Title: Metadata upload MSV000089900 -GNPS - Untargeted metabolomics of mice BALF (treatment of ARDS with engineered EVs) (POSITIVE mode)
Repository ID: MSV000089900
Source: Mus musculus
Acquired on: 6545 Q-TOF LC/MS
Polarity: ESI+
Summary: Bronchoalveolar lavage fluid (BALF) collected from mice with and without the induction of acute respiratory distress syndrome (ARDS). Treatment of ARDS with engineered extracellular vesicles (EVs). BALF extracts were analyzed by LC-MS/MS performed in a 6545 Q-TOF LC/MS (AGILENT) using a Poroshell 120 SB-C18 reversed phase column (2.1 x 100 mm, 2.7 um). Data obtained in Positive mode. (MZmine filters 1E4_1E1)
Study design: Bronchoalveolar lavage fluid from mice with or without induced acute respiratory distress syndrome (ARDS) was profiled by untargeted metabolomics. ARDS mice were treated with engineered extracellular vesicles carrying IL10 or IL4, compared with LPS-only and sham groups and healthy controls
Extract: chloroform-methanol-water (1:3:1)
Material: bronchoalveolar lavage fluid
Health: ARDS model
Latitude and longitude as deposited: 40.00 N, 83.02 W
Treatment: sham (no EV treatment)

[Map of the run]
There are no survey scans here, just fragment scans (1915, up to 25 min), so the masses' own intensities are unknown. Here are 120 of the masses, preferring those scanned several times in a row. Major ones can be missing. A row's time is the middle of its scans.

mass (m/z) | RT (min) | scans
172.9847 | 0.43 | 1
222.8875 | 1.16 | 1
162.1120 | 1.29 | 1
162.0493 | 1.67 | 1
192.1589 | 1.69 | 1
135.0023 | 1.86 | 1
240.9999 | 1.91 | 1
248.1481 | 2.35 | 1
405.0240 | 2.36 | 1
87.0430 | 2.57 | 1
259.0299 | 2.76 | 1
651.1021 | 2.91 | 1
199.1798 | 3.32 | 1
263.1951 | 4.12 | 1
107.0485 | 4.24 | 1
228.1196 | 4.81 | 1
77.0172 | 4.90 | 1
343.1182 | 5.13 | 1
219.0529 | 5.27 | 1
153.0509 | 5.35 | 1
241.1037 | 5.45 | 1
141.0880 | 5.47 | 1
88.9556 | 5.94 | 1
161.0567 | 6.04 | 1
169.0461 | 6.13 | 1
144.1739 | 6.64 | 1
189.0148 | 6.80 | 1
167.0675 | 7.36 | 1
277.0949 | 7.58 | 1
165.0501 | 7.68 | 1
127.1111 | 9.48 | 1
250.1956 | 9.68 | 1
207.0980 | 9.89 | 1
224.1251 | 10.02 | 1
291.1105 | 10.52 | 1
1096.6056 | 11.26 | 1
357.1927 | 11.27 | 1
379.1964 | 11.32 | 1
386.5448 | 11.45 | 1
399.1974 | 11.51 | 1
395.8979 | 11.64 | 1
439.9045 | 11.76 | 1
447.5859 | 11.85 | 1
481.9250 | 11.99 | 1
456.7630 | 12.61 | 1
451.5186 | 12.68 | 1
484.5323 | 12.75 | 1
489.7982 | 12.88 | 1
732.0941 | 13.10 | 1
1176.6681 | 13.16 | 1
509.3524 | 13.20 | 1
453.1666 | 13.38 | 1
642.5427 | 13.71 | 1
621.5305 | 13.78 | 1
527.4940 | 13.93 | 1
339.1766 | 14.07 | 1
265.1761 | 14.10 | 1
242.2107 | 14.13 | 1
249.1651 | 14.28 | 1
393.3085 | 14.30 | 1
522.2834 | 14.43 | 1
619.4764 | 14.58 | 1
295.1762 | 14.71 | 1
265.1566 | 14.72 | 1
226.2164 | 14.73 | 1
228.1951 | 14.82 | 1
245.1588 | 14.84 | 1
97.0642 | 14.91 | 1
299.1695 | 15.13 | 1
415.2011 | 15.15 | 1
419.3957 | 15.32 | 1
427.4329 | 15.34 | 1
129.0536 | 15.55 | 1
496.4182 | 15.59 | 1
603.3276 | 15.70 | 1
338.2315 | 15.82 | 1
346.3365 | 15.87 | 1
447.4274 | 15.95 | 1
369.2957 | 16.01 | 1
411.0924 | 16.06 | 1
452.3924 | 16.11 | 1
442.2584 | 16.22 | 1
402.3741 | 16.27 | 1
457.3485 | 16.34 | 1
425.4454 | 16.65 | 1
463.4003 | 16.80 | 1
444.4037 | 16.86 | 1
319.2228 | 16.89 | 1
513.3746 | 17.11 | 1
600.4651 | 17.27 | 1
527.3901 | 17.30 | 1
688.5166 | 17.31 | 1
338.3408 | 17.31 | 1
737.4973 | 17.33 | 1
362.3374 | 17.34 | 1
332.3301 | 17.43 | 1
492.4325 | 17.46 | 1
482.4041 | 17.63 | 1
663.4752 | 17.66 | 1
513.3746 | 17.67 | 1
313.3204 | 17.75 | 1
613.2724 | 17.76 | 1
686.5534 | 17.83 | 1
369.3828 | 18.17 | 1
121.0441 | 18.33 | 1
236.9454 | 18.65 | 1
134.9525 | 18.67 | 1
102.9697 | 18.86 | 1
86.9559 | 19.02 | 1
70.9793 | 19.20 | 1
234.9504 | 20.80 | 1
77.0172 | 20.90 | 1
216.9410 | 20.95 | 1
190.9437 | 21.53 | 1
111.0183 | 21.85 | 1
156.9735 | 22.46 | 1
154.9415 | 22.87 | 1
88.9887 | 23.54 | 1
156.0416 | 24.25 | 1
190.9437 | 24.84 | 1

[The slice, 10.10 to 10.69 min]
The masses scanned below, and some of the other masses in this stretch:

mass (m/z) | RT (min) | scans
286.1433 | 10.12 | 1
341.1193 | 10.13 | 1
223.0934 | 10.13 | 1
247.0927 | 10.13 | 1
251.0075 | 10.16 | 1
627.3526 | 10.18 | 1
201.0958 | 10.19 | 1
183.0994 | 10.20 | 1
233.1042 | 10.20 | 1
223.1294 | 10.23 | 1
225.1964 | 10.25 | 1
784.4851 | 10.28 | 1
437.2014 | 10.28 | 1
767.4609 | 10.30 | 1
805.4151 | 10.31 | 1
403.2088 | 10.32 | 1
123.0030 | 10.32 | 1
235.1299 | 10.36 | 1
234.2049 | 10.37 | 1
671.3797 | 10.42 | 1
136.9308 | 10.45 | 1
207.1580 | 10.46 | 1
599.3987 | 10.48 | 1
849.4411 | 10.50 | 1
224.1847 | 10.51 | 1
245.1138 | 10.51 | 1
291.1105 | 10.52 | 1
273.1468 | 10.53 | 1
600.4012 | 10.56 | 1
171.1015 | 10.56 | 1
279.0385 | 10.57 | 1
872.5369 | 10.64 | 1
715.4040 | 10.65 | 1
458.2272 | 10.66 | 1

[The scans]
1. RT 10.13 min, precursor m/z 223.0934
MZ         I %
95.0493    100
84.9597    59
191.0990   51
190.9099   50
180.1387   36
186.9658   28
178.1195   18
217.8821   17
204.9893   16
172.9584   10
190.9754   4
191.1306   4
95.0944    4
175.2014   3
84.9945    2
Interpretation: Best ion formula, uncertain: C10H16NaO4+. This scan alone may not settle the call. Much of the strong signal is not assigned to this ion.

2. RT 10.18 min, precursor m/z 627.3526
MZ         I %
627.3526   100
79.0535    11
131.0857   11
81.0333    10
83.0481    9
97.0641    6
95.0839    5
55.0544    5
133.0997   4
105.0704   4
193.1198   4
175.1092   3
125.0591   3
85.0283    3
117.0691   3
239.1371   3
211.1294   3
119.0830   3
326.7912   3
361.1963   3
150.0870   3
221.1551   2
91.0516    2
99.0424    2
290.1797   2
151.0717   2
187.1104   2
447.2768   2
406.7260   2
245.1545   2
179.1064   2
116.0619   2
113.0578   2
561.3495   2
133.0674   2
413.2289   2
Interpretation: Not annotated.

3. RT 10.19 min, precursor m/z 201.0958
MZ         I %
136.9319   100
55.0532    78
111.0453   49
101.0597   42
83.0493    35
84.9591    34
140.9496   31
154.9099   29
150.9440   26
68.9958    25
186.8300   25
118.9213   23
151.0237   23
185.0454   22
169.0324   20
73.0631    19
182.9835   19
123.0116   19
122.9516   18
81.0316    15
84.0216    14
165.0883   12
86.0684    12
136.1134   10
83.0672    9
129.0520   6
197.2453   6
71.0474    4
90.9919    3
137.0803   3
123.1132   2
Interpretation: Not annotated.

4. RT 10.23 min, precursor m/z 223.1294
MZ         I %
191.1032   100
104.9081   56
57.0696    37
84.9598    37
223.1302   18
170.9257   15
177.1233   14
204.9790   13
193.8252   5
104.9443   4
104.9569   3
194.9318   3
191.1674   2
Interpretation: Best ion formula, uncertain: C11H20NaO3+.
Assigned peaks:
  57.0696 C4H9+
  177.1233 C10H18NaO+ (loss of CH2O2)
  191.1032 C10H16NaO2+ (loss of CH4O)
  223.1302 precursor

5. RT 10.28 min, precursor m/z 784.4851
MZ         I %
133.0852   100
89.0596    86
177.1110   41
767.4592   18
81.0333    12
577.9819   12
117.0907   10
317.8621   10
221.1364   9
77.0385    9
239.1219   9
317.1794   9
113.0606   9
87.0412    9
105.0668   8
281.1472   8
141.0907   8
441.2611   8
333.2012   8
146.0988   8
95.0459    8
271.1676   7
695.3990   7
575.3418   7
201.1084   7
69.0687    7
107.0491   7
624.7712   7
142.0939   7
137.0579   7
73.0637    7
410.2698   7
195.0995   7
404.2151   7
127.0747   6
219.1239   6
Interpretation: Likely HO-PEG17-OH, OCCOCCOCCOCCOCCOCCOCCOCCOCCOCCOCCOCCOCCOCCOCCOCCOCCO (C34H70O18, [M+NH4]+).
Assigned peaks:
  69.0687 C5H9+
  73.0637 C4H9O+
  77.0385 C6H5+
  81.0333 C5H5O+
  89.0596 C4H9O2+ (*CCOCCO)
  107.0491 C7H7O+
  117.0907 C6H13O2+
  127.0747 C7H11O2+
  133.0852 C6H13O3+ (*CCOCCOCCO)
  141.0907 C8H13O2+
  177.1110 C8H17O4+ (*CCOCCOCCOCCO)
  221.1364 C10H21O5+ (*CCOCCOCCOCCOCCO)
  271.1676 C18H23O2+
  695.3990 C30H63O17+ (loss of C4H11NO)
  767.4592 C34H71O18+ (loss of NH3)
Possible structures for C34H70O18 [M+NH4]+ (probability):
  0.83 HO-PEG17-OH, OCCOCCOCCOCCOCCOCCOCCOCCOCCOCCOCCOCCOCCOCCOCCOCCOCCO
  0.17 none of these

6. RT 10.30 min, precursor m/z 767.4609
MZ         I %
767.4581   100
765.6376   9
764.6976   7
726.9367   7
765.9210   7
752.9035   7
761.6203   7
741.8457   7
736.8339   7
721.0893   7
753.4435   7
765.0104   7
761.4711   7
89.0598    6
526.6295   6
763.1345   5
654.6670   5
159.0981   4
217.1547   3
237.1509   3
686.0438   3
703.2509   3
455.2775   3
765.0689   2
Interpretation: Comes out with scan 5, and together they fit one molecule, C34H70O18, as [M+NH4]+ there and [M+H]+ here. That would make the ion C34H71O18+.

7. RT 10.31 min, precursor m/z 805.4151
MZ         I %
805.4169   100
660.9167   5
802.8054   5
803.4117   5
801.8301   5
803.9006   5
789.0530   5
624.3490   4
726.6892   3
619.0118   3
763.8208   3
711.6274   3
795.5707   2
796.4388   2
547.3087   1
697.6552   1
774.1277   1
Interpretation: Elutes with scan 5, and the two masses fit one molecule, C34H70O18, as [M+NH4]+ there and [M+K]+ here. The ion is then C34H70KO18+.

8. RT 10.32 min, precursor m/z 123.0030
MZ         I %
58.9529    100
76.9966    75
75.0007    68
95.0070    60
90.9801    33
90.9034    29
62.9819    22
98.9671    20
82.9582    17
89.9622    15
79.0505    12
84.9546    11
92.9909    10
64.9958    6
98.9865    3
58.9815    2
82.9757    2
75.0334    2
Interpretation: Likely inorganic or metal-containing ion. This scan alone may not settle the call.

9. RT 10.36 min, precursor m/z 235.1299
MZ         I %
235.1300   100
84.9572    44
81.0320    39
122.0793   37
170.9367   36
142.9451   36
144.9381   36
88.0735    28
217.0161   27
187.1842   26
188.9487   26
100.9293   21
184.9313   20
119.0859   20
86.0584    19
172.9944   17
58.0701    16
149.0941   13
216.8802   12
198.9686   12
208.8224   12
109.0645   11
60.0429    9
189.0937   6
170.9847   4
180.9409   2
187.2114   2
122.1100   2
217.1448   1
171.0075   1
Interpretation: No confident match or formula.

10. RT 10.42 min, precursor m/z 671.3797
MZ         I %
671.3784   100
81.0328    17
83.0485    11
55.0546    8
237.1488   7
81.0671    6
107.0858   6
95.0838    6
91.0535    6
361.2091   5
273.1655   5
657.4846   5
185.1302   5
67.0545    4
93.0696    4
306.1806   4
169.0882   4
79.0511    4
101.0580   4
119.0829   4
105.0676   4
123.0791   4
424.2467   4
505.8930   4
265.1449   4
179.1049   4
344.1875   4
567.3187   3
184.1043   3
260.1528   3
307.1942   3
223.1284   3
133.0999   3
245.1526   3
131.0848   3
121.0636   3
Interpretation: Not annotated.

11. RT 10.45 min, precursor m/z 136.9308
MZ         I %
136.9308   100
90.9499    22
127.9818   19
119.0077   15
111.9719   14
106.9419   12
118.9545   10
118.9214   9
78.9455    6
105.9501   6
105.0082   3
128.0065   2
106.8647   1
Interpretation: Likely inorganic or metal-containing ion.

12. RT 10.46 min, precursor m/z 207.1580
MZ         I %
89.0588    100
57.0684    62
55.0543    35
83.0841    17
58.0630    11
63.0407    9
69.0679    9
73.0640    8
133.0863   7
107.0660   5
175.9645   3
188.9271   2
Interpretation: Likely Triethylene glycol monobutyl ether, CCCCOCCOCCOCCO (C10H22O4, [M+H]+). Class: Organooxygen compounds. This scan alone may not settle the call.
Assigned peaks:
  55.0543 C4H7+
  73.0640 C4H9O+ (*OCCCC)
  89.0588 C4H9O2+ (*CCOCCO)
  133.0863 C6H13O3+ (*CCOCCOCCO)
Possible structures for C10H22O4 [M+H]+ (probability):
  0.81 Triethylene glycol monobutyl ether, CCCCOCCOCCOCCO
  0.19 none of these

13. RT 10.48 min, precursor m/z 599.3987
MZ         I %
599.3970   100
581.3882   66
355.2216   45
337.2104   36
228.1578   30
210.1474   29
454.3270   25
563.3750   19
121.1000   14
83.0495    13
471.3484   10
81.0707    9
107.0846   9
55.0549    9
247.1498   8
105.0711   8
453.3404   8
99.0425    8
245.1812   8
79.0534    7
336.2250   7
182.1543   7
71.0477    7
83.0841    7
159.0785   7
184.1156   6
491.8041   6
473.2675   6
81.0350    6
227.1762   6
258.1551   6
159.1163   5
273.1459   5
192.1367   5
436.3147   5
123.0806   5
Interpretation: C30H55N4O8+; most likely C30H54N4O8 as [M+H]+. No structure assigned. This scan alone may not settle the call.
Assigned peaks:
  55.0549 C4H7+
  79.0534 C6H7+
  83.0495 C5H7O+
  107.0846 C8H11+
  121.1000 C9H13+
  123.0806 C8H11O+
  159.1163 C12H15+
  192.1367 C12H18NO+
  210.1474 C12H20NO2+
  228.1578 C12H22NO3+
  336.2250 C18H30N3O3+
  337.2104 C18H29N2O4+
  355.2216 C18H31N2O5+
  436.3147 C24H42N3O4+
  563.3750 C30H51N4O6+ (loss of 2 H2O)
  581.3882 C30H53N4O7+ (loss of H2O)
  599.3970 precursor
Possible structures for C30H54N4O8 [M+H]+ (probability):
  0.11 O=C(O)CCCCC(=O)NCCCCCCNC(=O)CCCCC(=O)NCCCCCCNC(=O)CCCCC(=O)O (in silico)
  0.05 O=C(O)CCCCCNC(=O)CCCCCNC(=O)CCCCCNC(=O)CCCCCNC(=O)CCCCC(=O)O
  0.03 O=C(O)CCCCCNC(=O)CCCCCNC(=O)CCCCC(=O)NCCCCCC(=O)NCCCCCC(=O)O
  0.81 none of these

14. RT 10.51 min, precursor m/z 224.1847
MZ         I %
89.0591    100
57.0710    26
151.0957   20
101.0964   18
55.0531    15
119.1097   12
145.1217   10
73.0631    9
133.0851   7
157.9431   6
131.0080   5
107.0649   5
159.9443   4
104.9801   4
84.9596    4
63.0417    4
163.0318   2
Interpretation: Elutes with scan 12, and together they fit one molecule, C10H22O4, as [M+H]+ there and [M+NH4]+ here. Likely Triethylene glycol monobutyl ether, CCCCOCCOCCOCCO (C10H22O4, [M+NH4]+). Class: Organooxygen compounds. This scan alone may not settle the call.
Assigned peaks:
  55.0531 C4H7+
  89.0591 C4H9O2+ (*CCOCCO)
  101.0964 C6H13O+ (*CCOCCCC)
  145.1217 C8H17O2+ (*CCOCCOCCCC)
  151.0957 C6H15O4+ (*OCCOCCOCCO)
Possible structures for C10H22O4 [M+NH4]+ (probability):
  0.71 Triethylene glycol monobutyl ether, CCCCOCCOCCOCCO
  0.29 none of these

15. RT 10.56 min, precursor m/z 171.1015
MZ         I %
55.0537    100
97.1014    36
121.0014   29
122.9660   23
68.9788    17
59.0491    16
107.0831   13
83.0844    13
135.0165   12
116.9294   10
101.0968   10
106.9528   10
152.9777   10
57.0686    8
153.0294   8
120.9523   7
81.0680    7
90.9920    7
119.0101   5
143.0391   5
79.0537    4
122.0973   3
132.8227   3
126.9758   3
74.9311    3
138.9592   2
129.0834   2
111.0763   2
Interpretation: Ion formula C9H15O3+; adduct and structure open. This scan alone may not settle the call.
Assigned peaks:
  55.0537 C4H7+
  59.0491 C3H7O+
  83.0844 C6H11+ (loss of C3H4O3)
  97.1014 C7H13+ (loss of C2H2O3)

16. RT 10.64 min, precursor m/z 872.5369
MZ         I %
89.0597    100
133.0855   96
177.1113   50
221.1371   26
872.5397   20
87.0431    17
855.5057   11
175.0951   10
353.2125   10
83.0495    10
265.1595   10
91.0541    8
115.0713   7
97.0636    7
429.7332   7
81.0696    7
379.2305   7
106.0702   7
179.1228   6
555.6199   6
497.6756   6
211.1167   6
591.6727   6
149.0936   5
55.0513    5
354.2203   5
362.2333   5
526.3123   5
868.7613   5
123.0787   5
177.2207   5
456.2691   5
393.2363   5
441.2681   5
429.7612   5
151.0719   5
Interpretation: [M+NH4]+ of C38H78O20; best candidate, uncertain: OCCOCCOCCOCCOCCOCCOCCOCCOCCOCCOCCOCCOCCOCCOCCOCCOCCOCCOCCO. Class: Organooxygen compounds.
Assigned peaks:
  81.0696 C6H9+
  83.0495 C5H7O+
  87.0431 C4H7O2+
  89.0597 C4H9O2+
  91.0541 C7H7+
  97.0636 C6H9O+
  133.0855 C6H13O3+
  175.0951 C8H15O4+
  177.1113 C8H17O4+
  211.1167 C8H19O6+
  221.1371 C10H21O5+
  353.2125 C26H27N+•
  354.2203 C26H28N+
  379.2305 C18H35O8+
  441.2681 C20H41O10+
  872.5397 precursor
Possible structures for C38H78O20 [M+NH4]+ (probability):
  0.64 OCCOCCOCCOCCOCCOCCOCCOCCOCCOCCOCCOCCOCCOCCOCCOCCOCCOCCOCCO
  0.36 none of these

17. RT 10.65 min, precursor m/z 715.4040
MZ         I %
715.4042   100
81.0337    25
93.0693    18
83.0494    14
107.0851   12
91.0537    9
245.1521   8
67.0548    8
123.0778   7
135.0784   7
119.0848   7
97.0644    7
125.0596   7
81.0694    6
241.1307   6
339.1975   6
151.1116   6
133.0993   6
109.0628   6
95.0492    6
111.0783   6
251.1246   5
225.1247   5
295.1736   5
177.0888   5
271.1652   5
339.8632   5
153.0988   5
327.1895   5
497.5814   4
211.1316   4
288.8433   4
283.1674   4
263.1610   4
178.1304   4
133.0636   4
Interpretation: Best ion formula, uncertain: C40H59O11+.
Assigned peaks:
  67.0548 C5H7+
  81.0337 C5H5O+
  81.0694 C6H9+
  83.0494 C5H7O+
  91.0537 C7H7+
  93.0693 C7H9+
  95.0492 C6H7O+
  97.0644 C6H9O+
  107.0851 C8H11+
  119.0848 C9H11+
  125.0596 C7H9O2+
  133.0636 C9H9O+
  151.1116 C10H15O+
  211.1316 C12H19O3+
  245.1521 C16H21O2+
  283.1674 C19H23O2+
  295.1736 C13H27O7+
  715.4042 precursor
Possible structures for C40H58O11 [M+H]+ (probability):
  0.23 C=C1CC2CCC34CC5OC6C(OC7CCC(CC(=O)CC8C(CC9OC(CCC1O2)CC(C)C9=C)OC(CC(O)CO)C8C)OC7C6O3)C5O4
  0.07 C=C1CC2CCC34CC5OC6C(OC7CCC(CC(=O)CC8C(CC9OC(CCC1O2)CC(C)C9=C)OC(CCOC)C8OC)OC7C6O3)C5O4
  0.06 C=C1CC2CCC34CC5OC6C(OC7CCC(CC(=O)CC8C(CC9OC(CCC1O2)CC(C)C9=C)OC(CCCO)C8OC)OC7C6O3)C5O4
  0.06 C=C1CC2CCC34CC5OC6C(OC7CCC(CC(=O)CC8C(CC9OC(CCC1O2)CC(C)C9=C)OC(CC(C)O)C8OC)OC7C6O3)C5O4
  0.58 none of these

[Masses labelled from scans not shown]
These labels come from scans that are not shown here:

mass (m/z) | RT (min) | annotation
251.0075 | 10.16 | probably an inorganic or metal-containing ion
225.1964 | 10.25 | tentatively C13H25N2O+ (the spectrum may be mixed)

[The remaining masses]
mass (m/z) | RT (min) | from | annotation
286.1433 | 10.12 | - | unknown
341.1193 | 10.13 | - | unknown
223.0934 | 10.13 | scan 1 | tentatively C10H16NaO4+ (the spectrum may be mixed)
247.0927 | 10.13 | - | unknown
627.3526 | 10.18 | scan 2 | unknown
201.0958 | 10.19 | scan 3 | unknown
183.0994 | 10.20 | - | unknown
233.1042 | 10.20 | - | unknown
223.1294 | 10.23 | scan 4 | tentatively C11H20NaO3+
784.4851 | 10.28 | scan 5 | likely HO-PEG17-OH, C34H70O18 [M+NH4]+, usually a lab contaminant
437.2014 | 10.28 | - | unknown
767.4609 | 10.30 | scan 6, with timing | probably [M+H]+ of the molecule that gives 784.4851 (likely HO-PEG17-OH), usually a lab contaminant
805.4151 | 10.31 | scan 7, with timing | probably [M+K]+ of the molecule that gives 784.4851 (likely HO-PEG17-OH), usually a lab contaminant
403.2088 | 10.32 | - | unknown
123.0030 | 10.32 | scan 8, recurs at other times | probably an inorganic or metal-containing ion (perhaps background, or a peak's tail)
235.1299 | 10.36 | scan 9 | unknown
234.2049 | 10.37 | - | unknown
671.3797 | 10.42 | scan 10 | unknown
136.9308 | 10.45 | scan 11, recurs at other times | probably an inorganic or metal-containing ion (perhaps background, or a peak's tail)
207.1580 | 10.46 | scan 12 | likely Triethylene glycol monobutyl ether, C10H22O4 [M+H]+, usually a lab contaminant
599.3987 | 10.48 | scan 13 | probably C30H54N4O8 [M+H]+
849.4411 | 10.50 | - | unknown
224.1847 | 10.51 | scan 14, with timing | probably [M+NH4]+ of the molecule that gives 207.1580 (likely Triethylene glycol monobutyl ether), usually a lab contaminant
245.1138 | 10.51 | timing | probably [M+K]+ of the molecule that gives 207.1580 (likely Triethylene glycol monobutyl ether), usually a lab contaminant
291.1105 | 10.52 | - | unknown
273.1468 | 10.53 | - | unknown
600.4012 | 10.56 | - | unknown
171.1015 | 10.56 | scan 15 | probably C9H15O3+
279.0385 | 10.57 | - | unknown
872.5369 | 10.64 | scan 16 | tentatively OCCOCCOCCOCCOCCOCCOCCOCCOCCOCCOCCOCCOCCOCCOCCOCCOCCOCCOCCO, C38H78O20 [M+NH4]+, usually a lab contaminant
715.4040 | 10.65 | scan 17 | tentatively C40H59O11+
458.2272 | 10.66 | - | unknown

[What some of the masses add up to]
- At 10.28 min, 3 masses probably come from one molecule, likely HO-PEG17-OH (C34H70O18), usually a lab contaminant: 784.4851 [M+NH4]+, 767.4609 [M+H]+ and 805.4151 [M+K]+.
- At 10.46 min, 3 masses probably come from one molecule, likely Triethylene glycol monobutyl ether (C10H22O4), usually a lab contaminant: 207.1580 [M+H]+, 224.1847 [M+NH4]+ and 245.1138 [M+K]+.